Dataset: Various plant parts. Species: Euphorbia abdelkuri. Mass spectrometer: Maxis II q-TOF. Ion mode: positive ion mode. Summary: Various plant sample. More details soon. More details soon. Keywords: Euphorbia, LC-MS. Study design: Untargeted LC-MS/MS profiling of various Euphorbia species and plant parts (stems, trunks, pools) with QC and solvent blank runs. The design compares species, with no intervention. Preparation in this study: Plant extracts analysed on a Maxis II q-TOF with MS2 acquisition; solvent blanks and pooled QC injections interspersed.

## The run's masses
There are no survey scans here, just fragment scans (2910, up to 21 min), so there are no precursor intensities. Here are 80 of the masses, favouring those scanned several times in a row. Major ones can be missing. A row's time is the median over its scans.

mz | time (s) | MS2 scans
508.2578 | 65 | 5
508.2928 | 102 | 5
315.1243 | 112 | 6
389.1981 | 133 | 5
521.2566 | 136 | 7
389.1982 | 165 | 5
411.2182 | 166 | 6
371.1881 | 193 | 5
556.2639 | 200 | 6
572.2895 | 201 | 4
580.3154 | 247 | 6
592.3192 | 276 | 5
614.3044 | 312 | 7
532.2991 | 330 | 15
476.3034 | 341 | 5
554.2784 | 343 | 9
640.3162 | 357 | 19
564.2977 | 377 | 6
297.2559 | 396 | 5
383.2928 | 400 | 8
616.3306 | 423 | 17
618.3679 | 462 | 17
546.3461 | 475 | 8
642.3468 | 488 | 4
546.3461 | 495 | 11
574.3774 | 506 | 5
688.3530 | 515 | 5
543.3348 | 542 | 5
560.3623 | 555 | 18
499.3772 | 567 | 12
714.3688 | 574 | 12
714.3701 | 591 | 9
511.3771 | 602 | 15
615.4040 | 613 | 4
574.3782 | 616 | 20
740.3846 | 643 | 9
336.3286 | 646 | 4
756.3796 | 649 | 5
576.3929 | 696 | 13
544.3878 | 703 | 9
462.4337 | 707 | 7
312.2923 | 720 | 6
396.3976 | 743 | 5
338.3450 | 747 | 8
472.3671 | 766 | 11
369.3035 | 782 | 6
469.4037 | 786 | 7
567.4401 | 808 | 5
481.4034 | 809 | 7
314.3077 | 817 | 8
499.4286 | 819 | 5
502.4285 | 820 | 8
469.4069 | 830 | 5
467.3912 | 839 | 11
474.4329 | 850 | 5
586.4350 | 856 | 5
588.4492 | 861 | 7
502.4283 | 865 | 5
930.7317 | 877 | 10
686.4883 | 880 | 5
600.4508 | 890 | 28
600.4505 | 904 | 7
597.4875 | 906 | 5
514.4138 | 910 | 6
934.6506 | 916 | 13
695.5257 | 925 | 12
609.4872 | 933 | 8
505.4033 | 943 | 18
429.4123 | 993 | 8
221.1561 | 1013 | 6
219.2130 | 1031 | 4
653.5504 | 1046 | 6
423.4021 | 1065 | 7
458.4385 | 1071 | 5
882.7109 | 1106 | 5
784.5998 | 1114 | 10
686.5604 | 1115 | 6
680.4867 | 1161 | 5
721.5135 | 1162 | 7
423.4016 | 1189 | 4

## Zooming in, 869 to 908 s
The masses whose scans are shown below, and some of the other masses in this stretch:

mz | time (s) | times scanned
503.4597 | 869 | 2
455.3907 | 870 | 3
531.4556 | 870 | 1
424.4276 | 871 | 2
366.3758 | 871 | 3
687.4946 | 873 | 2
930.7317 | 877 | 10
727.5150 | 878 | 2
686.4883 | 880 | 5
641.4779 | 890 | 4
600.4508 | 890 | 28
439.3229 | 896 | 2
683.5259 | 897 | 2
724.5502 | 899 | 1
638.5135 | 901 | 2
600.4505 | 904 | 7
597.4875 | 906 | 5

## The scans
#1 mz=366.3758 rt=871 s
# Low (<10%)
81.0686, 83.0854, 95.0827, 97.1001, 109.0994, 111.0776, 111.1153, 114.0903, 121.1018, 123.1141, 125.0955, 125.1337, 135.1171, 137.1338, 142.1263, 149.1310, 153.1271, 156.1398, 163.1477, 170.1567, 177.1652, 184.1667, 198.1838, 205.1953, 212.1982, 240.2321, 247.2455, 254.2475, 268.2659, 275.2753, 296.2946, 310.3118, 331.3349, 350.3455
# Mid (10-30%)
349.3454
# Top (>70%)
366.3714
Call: Tentatively the lipid FA 24:1 amide (C24H47NO, [M+H]+). (p = 0.61).
Assigned peaks:
  81.0686 C6H9+
  83.0854 C6H11+
  97.1001 C7H13+
  109.0994 C8H13+
  111.1153 C8H15+
  114.0903 C6H12NO+
  121.1018 C9H13+
  125.0955 C8H13O+
  125.1337 C9H17+
  135.1171 C10H15+
  137.1338 C10H17+
  149.1310 C11H17+
  153.1271 C10H17O+
  156.1398 C9H18NO+
  163.1477 C12H19+
  177.1652 C13H21+
  198.1838 C12H24NO+
  212.1982 C13H26NO+
  240.2321 C15H30NO+
  254.2475 C16H32NO+
  268.2659 C17H34NO+ (C7H14 lost)
  296.2946 C19H38NO+ (C5H10 lost)
  310.3118 C20H40NO+ (C4H8 lost)
  331.3349 C24H43+ (H2O + NH3 lost)
  349.3454 C24H45O+ (NH3 lost)
  366.3714 C24H48NO+ precursor

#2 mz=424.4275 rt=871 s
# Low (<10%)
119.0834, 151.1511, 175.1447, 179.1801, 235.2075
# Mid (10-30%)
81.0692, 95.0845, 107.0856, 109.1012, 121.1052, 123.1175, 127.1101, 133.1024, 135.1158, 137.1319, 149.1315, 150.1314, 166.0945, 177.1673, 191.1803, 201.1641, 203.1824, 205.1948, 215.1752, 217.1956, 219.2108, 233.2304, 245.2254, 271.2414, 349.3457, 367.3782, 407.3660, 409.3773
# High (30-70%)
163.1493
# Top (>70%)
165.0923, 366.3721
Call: Fragments with one fitting formula: 163.1493 C12H19+, 123.1175 C9H15+. No formula scored well. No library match.

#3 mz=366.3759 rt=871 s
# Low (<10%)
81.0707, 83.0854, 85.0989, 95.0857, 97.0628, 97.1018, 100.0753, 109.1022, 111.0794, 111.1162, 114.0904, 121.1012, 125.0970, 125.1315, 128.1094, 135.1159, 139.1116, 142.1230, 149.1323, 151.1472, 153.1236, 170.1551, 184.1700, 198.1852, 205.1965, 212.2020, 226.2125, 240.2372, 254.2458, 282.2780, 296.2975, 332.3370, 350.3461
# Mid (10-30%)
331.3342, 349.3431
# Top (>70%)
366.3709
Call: Tentatively the lipid FA 24:1 amide (C24H47NO, [M+H]+). (p = 0.61).
Assigned peaks:
  81.0707 C6H9+
  83.0854 C6H11+
  95.0857 C7H11+
  97.0628 C6H9O+
  97.1018 C7H13+
  100.0753 C5H10NO+
  109.1022 C8H13+
  111.0794 C7H11O+
  111.1162 C8H15+
  114.0904 C6H12NO+
  121.1012 C9H13+
  125.0970 C8H13O+
  125.1315 C9H17+
  135.1159 C10H15+
  139.1116 C9H15O+
  142.1230 C8H16NO+
  149.1323 C11H17+
  151.1472 C11H19+
  170.1551 C10H20NO+
  184.1700 C11H22NO+
  198.1852 C12H24NO+
  212.2020 C13H26NO+
  254.2458 C16H32NO+
  282.2780 C18H36NO+ (C6H12 lost)
  296.2975 C19H38NO+ (C5H10 lost)
  331.3342 C24H43+ (H2O + NH3 lost)
  349.3431 C24H45O+ (NH3 lost)
  366.3709 C24H48NO+ precursor

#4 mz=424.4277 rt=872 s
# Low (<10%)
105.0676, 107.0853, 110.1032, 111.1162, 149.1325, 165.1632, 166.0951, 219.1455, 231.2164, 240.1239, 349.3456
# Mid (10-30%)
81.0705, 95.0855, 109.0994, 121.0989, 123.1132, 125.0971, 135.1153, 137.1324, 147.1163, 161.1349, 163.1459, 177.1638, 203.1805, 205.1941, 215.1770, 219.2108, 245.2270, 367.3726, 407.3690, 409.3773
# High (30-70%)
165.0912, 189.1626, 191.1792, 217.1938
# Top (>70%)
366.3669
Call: Fragments with one fitting formula: 111.1162 C8H15+, 81.0705 C6H9+. No formula scored well. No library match.

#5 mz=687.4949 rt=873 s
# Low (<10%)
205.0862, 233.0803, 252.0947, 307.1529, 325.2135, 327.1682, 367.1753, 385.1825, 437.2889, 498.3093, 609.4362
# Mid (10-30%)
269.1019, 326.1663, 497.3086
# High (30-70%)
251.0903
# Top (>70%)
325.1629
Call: Ranked ion formulas (unconfirmed): C38H72O8P+, score 0.17. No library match.

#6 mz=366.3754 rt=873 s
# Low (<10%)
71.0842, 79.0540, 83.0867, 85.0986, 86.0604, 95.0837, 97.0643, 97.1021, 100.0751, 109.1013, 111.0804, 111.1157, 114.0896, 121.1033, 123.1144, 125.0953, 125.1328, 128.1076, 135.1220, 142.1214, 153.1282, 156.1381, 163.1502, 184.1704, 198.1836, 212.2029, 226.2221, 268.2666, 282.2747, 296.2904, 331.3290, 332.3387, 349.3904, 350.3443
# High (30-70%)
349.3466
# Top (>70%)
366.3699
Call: Likely the lipid FA 24:1 amide (C24H47NO, [M+H]+). (p = 0.75).
Assigned peaks:
  71.0842 C5H11+
  79.0540 C6H7+
  83.0867 C6H11+
  86.0604 C4H8NO+
  95.0837 C7H11+
  97.0643 C6H9O+
  97.1021 C7H13+
  100.0751 C5H10NO+
  109.1013 C8H13+
  111.0804 C7H11O+
  111.1157 C8H15+
  114.0896 C6H12NO+
  125.0953 C8H13O+
  125.1328 C9H17+
  128.1076 C7H14NO+
  142.1214 C8H16NO+
  153.1282 C10H17O+
  156.1381 C9H18NO+
  184.1704 C11H22NO+
  198.1836 C12H24NO+
  212.2029 C13H26NO+
  349.3466 C24H45O+ (NH3 lost)
  350.3443 C23H44NO+ (CH4 lost)
  366.3699 C24H48NO+ precursor

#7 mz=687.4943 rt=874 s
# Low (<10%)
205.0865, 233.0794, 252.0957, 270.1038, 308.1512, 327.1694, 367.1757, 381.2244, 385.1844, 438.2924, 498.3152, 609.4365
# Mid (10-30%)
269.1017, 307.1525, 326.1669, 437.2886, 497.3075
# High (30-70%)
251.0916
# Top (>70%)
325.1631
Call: Ranked ion formulas (unconfirmed): C38H72O8P+, score 0.34. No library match.

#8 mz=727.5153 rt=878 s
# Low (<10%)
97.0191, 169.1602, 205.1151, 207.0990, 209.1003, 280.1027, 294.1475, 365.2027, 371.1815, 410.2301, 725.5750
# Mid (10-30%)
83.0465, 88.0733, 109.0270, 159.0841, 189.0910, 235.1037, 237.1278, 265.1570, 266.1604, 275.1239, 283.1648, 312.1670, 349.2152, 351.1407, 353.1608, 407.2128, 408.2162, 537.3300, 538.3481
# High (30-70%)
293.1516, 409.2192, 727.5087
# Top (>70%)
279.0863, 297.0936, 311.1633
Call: Fragments with one fitting formula: 169.1602 C11H21O+. No formula scored well. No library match.

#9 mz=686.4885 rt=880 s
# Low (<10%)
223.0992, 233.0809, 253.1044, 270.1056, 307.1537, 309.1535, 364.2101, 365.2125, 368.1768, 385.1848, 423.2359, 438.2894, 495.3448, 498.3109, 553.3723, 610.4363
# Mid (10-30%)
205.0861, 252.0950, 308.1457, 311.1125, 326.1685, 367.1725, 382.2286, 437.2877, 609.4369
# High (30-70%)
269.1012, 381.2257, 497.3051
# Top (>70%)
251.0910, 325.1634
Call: Best ion formula, uncertain: C39H69NNaO7+. This ion alone may not settle the call. (p = 0.61).
Assigned peaks:
  205.0861 C12H13O3+
  233.0809 C13H13O4+
  495.3448 C30H48NaO4+
  610.4363 C36H61NNaO5+ (C3H8O2 lost)

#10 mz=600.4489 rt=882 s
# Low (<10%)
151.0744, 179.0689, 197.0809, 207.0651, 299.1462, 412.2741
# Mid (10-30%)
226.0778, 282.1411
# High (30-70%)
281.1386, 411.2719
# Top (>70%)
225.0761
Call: Best ion formula, uncertain: C33H62NO8+. (p = 0.66).
Assigned peaks:
  179.0689 C10H11O3+
  197.0809 C10H13O4+
  207.0651 C11H11O4+
  225.0761 C11H13O5+
  281.1386 C15H21O5+
  299.1462 C15H23O6+
  411.2719 C23H39O6+

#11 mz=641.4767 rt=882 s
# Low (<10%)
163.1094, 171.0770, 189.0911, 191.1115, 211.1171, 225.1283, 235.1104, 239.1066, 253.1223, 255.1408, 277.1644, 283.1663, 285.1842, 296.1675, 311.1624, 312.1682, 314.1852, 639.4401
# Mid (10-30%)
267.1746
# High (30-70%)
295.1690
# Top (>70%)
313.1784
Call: Best ion formula, uncertain: C40H65O6+. (p = 0.58).
Assigned peaks:
  225.1283 C16H17O+
  235.1104 C17H15O+
  239.1066 C16H15O2+
  267.1746 C19H23O+
  277.1644 C13H25O6+
  283.1663 C19H23O2+
  285.1842 C19H25O2+
  311.1624 C20H23O3+
  313.1784 C20H25O3+

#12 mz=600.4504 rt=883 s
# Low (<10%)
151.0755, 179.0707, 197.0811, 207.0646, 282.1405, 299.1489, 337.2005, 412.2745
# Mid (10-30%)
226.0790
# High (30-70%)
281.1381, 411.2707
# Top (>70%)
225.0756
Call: Best ion formula, uncertain: C33H62NO8+. (p = 0.66).
Assigned peaks:
  179.0707 C10H11O3+
  197.0811 C10H13O4+
  225.0756 C11H13O5+
  281.1381 C15H21O5+
  299.1489 C15H23O6+
  411.2707 C23H39O6+

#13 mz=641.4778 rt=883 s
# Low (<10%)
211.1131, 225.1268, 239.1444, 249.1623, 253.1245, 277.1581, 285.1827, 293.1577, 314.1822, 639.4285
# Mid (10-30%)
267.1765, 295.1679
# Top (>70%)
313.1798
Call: Best ion formula, uncertain: C40H65O6+. (p = 0.58).
Assigned peaks:
  225.1268 C16H17O+
  253.1245 C17H17O2+
  277.1581 C20H21O+
  285.1827 C19H25O2+
  313.1798 C20H25O3+

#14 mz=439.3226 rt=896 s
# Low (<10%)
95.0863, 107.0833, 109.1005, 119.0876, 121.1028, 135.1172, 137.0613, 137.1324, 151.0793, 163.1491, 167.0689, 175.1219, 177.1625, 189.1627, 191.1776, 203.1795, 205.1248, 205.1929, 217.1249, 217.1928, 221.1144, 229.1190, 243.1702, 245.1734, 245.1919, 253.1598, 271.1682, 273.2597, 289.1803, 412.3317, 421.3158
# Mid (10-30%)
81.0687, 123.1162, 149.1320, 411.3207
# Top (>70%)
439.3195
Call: Composition C29H43O3+; not identified further. A better scan would help confirm this. (p = 0.97).
Possible structures for C29H42O3 [M+H]+ (probability):
  CC(C)=CCCC(C)=CCCC(C)=CCCC1(C)CCc2c(C=O)c(O)c(C)c(C)c2O1, p=0.15
  CC(C)=CCCC(C)=CCCC(C)=CCCC1(C)CCc2c(C)c(OC=O)cc(C)c2O1, p=0.03
  CC(C)=CCCC(C)=CCCC(C)=CCCC1(C)CCc2c(C)c(O)c(C=O)c(C)c2O1, p=0.03
  none of these, p=0.79
Assigned peaks:
  81.0687 C6H9+
  95.0863 C7H11+
  109.1005 C8H13+
  121.1028 C9H13+
  123.1162 C9H15+
  135.1172 C10H15+
  137.0613 C8H9O2+
  137.1324 C10H17+
  149.1320 C11H17+
  163.1491 C12H19+
  167.0689 C9H11O3+
  177.1625 C13H21+
  189.1627 C14H21+
  191.1776 C14H23+
  203.1795 C15H23+
  205.1929 C15H25+
  217.1928 C16H25+
  221.1144 C13H17O3+
  245.1919 C17H25O+
  253.1598 C18H21O+
  271.1682 C18H23O2+
  273.2597 C20H33+
  289.1803 C18H25O3+
  411.3207 C28H43O2+ (CO lost)
  439.3195 C29H43O3+ precursor

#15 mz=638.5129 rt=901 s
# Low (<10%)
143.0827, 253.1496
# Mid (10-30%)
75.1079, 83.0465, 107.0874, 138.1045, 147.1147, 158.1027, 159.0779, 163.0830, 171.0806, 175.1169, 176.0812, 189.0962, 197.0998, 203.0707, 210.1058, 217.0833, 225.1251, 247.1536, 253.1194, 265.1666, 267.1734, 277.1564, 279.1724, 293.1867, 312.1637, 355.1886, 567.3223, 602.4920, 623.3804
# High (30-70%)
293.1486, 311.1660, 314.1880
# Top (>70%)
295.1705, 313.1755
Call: Precursor loses 2 H2O to 602.4920. No formula scored well. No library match.

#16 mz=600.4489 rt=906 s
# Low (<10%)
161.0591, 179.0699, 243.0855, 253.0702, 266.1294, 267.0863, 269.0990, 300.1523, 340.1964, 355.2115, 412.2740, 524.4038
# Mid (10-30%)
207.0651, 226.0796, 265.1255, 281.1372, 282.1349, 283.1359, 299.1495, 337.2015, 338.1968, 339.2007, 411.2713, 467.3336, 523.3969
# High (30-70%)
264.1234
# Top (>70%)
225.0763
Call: Best ion formula, uncertain: C33H62NO8+. (p = 0.61).
Assigned peaks:
  161.0591 C10H9O2+
  179.0699 C10H11O3+
  207.0651 C11H11O4+
  225.0763 C11H13O5+
  243.0855 C11H15O6+
  253.0702 C12H13O6+
  264.1234 C14H18NO4+
  265.1255 C11H21O7+
  267.0863 C13H15O6+
  269.0990 C13H17O6+
  281.1372 C15H21O5+
  282.1349 C14H20NO5+
  283.1359 C11H23O8+
  299.1495 C15H23O6+
  339.2007 C15H31O8+
  340.1964 C14H30NO8+
  355.2115 C19H31O6+
  411.2713 C23H39O6+
  467.3336 C27H47O6+
  523.3969 C31H55O6+ (C2H7NO2 lost)

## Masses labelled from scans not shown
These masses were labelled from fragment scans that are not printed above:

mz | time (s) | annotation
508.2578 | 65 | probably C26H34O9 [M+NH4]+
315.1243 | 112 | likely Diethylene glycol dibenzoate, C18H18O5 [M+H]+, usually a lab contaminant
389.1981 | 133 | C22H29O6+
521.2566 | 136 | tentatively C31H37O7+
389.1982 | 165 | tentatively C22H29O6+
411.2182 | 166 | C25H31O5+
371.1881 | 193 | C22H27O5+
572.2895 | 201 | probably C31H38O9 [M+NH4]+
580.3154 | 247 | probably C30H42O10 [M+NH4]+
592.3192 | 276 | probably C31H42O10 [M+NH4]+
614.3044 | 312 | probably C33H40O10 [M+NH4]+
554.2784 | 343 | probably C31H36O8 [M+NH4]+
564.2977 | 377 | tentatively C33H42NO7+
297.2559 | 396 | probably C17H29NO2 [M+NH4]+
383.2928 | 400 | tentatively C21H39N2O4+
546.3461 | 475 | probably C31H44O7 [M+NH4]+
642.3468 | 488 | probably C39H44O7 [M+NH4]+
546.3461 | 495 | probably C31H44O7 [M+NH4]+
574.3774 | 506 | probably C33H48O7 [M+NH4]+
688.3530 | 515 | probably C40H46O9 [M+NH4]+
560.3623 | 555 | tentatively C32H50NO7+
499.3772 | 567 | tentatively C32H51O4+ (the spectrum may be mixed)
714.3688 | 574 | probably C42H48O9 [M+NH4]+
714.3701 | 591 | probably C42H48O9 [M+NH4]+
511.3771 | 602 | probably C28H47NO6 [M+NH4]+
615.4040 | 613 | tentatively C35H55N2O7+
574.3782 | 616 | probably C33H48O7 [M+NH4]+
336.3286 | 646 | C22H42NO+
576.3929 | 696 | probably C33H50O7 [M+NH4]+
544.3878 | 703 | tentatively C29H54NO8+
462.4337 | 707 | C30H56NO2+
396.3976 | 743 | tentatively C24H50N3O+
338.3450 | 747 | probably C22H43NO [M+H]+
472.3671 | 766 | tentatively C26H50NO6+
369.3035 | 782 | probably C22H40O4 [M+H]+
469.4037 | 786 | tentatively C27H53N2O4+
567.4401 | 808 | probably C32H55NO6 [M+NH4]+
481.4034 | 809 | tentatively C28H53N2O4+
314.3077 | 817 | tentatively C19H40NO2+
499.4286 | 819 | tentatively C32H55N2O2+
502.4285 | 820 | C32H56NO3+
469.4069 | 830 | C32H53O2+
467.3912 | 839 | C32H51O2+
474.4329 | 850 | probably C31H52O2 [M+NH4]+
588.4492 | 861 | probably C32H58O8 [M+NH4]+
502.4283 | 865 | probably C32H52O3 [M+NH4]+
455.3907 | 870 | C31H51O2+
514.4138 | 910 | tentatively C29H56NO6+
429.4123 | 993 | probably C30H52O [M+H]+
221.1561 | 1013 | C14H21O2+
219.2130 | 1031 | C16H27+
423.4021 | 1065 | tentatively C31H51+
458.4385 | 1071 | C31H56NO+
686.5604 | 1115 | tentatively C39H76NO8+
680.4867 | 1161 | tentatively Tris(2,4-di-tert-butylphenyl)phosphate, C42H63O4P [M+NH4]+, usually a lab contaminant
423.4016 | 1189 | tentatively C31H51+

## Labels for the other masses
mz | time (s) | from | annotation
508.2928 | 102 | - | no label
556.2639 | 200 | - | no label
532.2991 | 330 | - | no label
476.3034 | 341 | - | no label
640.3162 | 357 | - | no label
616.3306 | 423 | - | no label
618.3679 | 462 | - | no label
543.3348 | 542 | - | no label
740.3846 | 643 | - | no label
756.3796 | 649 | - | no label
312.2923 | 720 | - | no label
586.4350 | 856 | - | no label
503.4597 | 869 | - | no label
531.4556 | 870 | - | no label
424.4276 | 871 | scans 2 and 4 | no label
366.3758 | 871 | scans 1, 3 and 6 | likely FA 24:1 amide, C24H47NO [M+H]+, usually a lab contaminant
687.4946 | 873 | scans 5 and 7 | no label
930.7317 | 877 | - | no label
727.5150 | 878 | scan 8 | no label
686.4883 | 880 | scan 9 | tentatively C39H69NNaO7+
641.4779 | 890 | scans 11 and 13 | tentatively C40H65O6+
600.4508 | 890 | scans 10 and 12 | tentatively C33H62NO8+
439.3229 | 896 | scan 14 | probably C29H43O3+
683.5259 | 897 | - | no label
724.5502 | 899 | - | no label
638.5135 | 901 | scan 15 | no label
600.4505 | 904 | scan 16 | tentatively C33H62NO8+
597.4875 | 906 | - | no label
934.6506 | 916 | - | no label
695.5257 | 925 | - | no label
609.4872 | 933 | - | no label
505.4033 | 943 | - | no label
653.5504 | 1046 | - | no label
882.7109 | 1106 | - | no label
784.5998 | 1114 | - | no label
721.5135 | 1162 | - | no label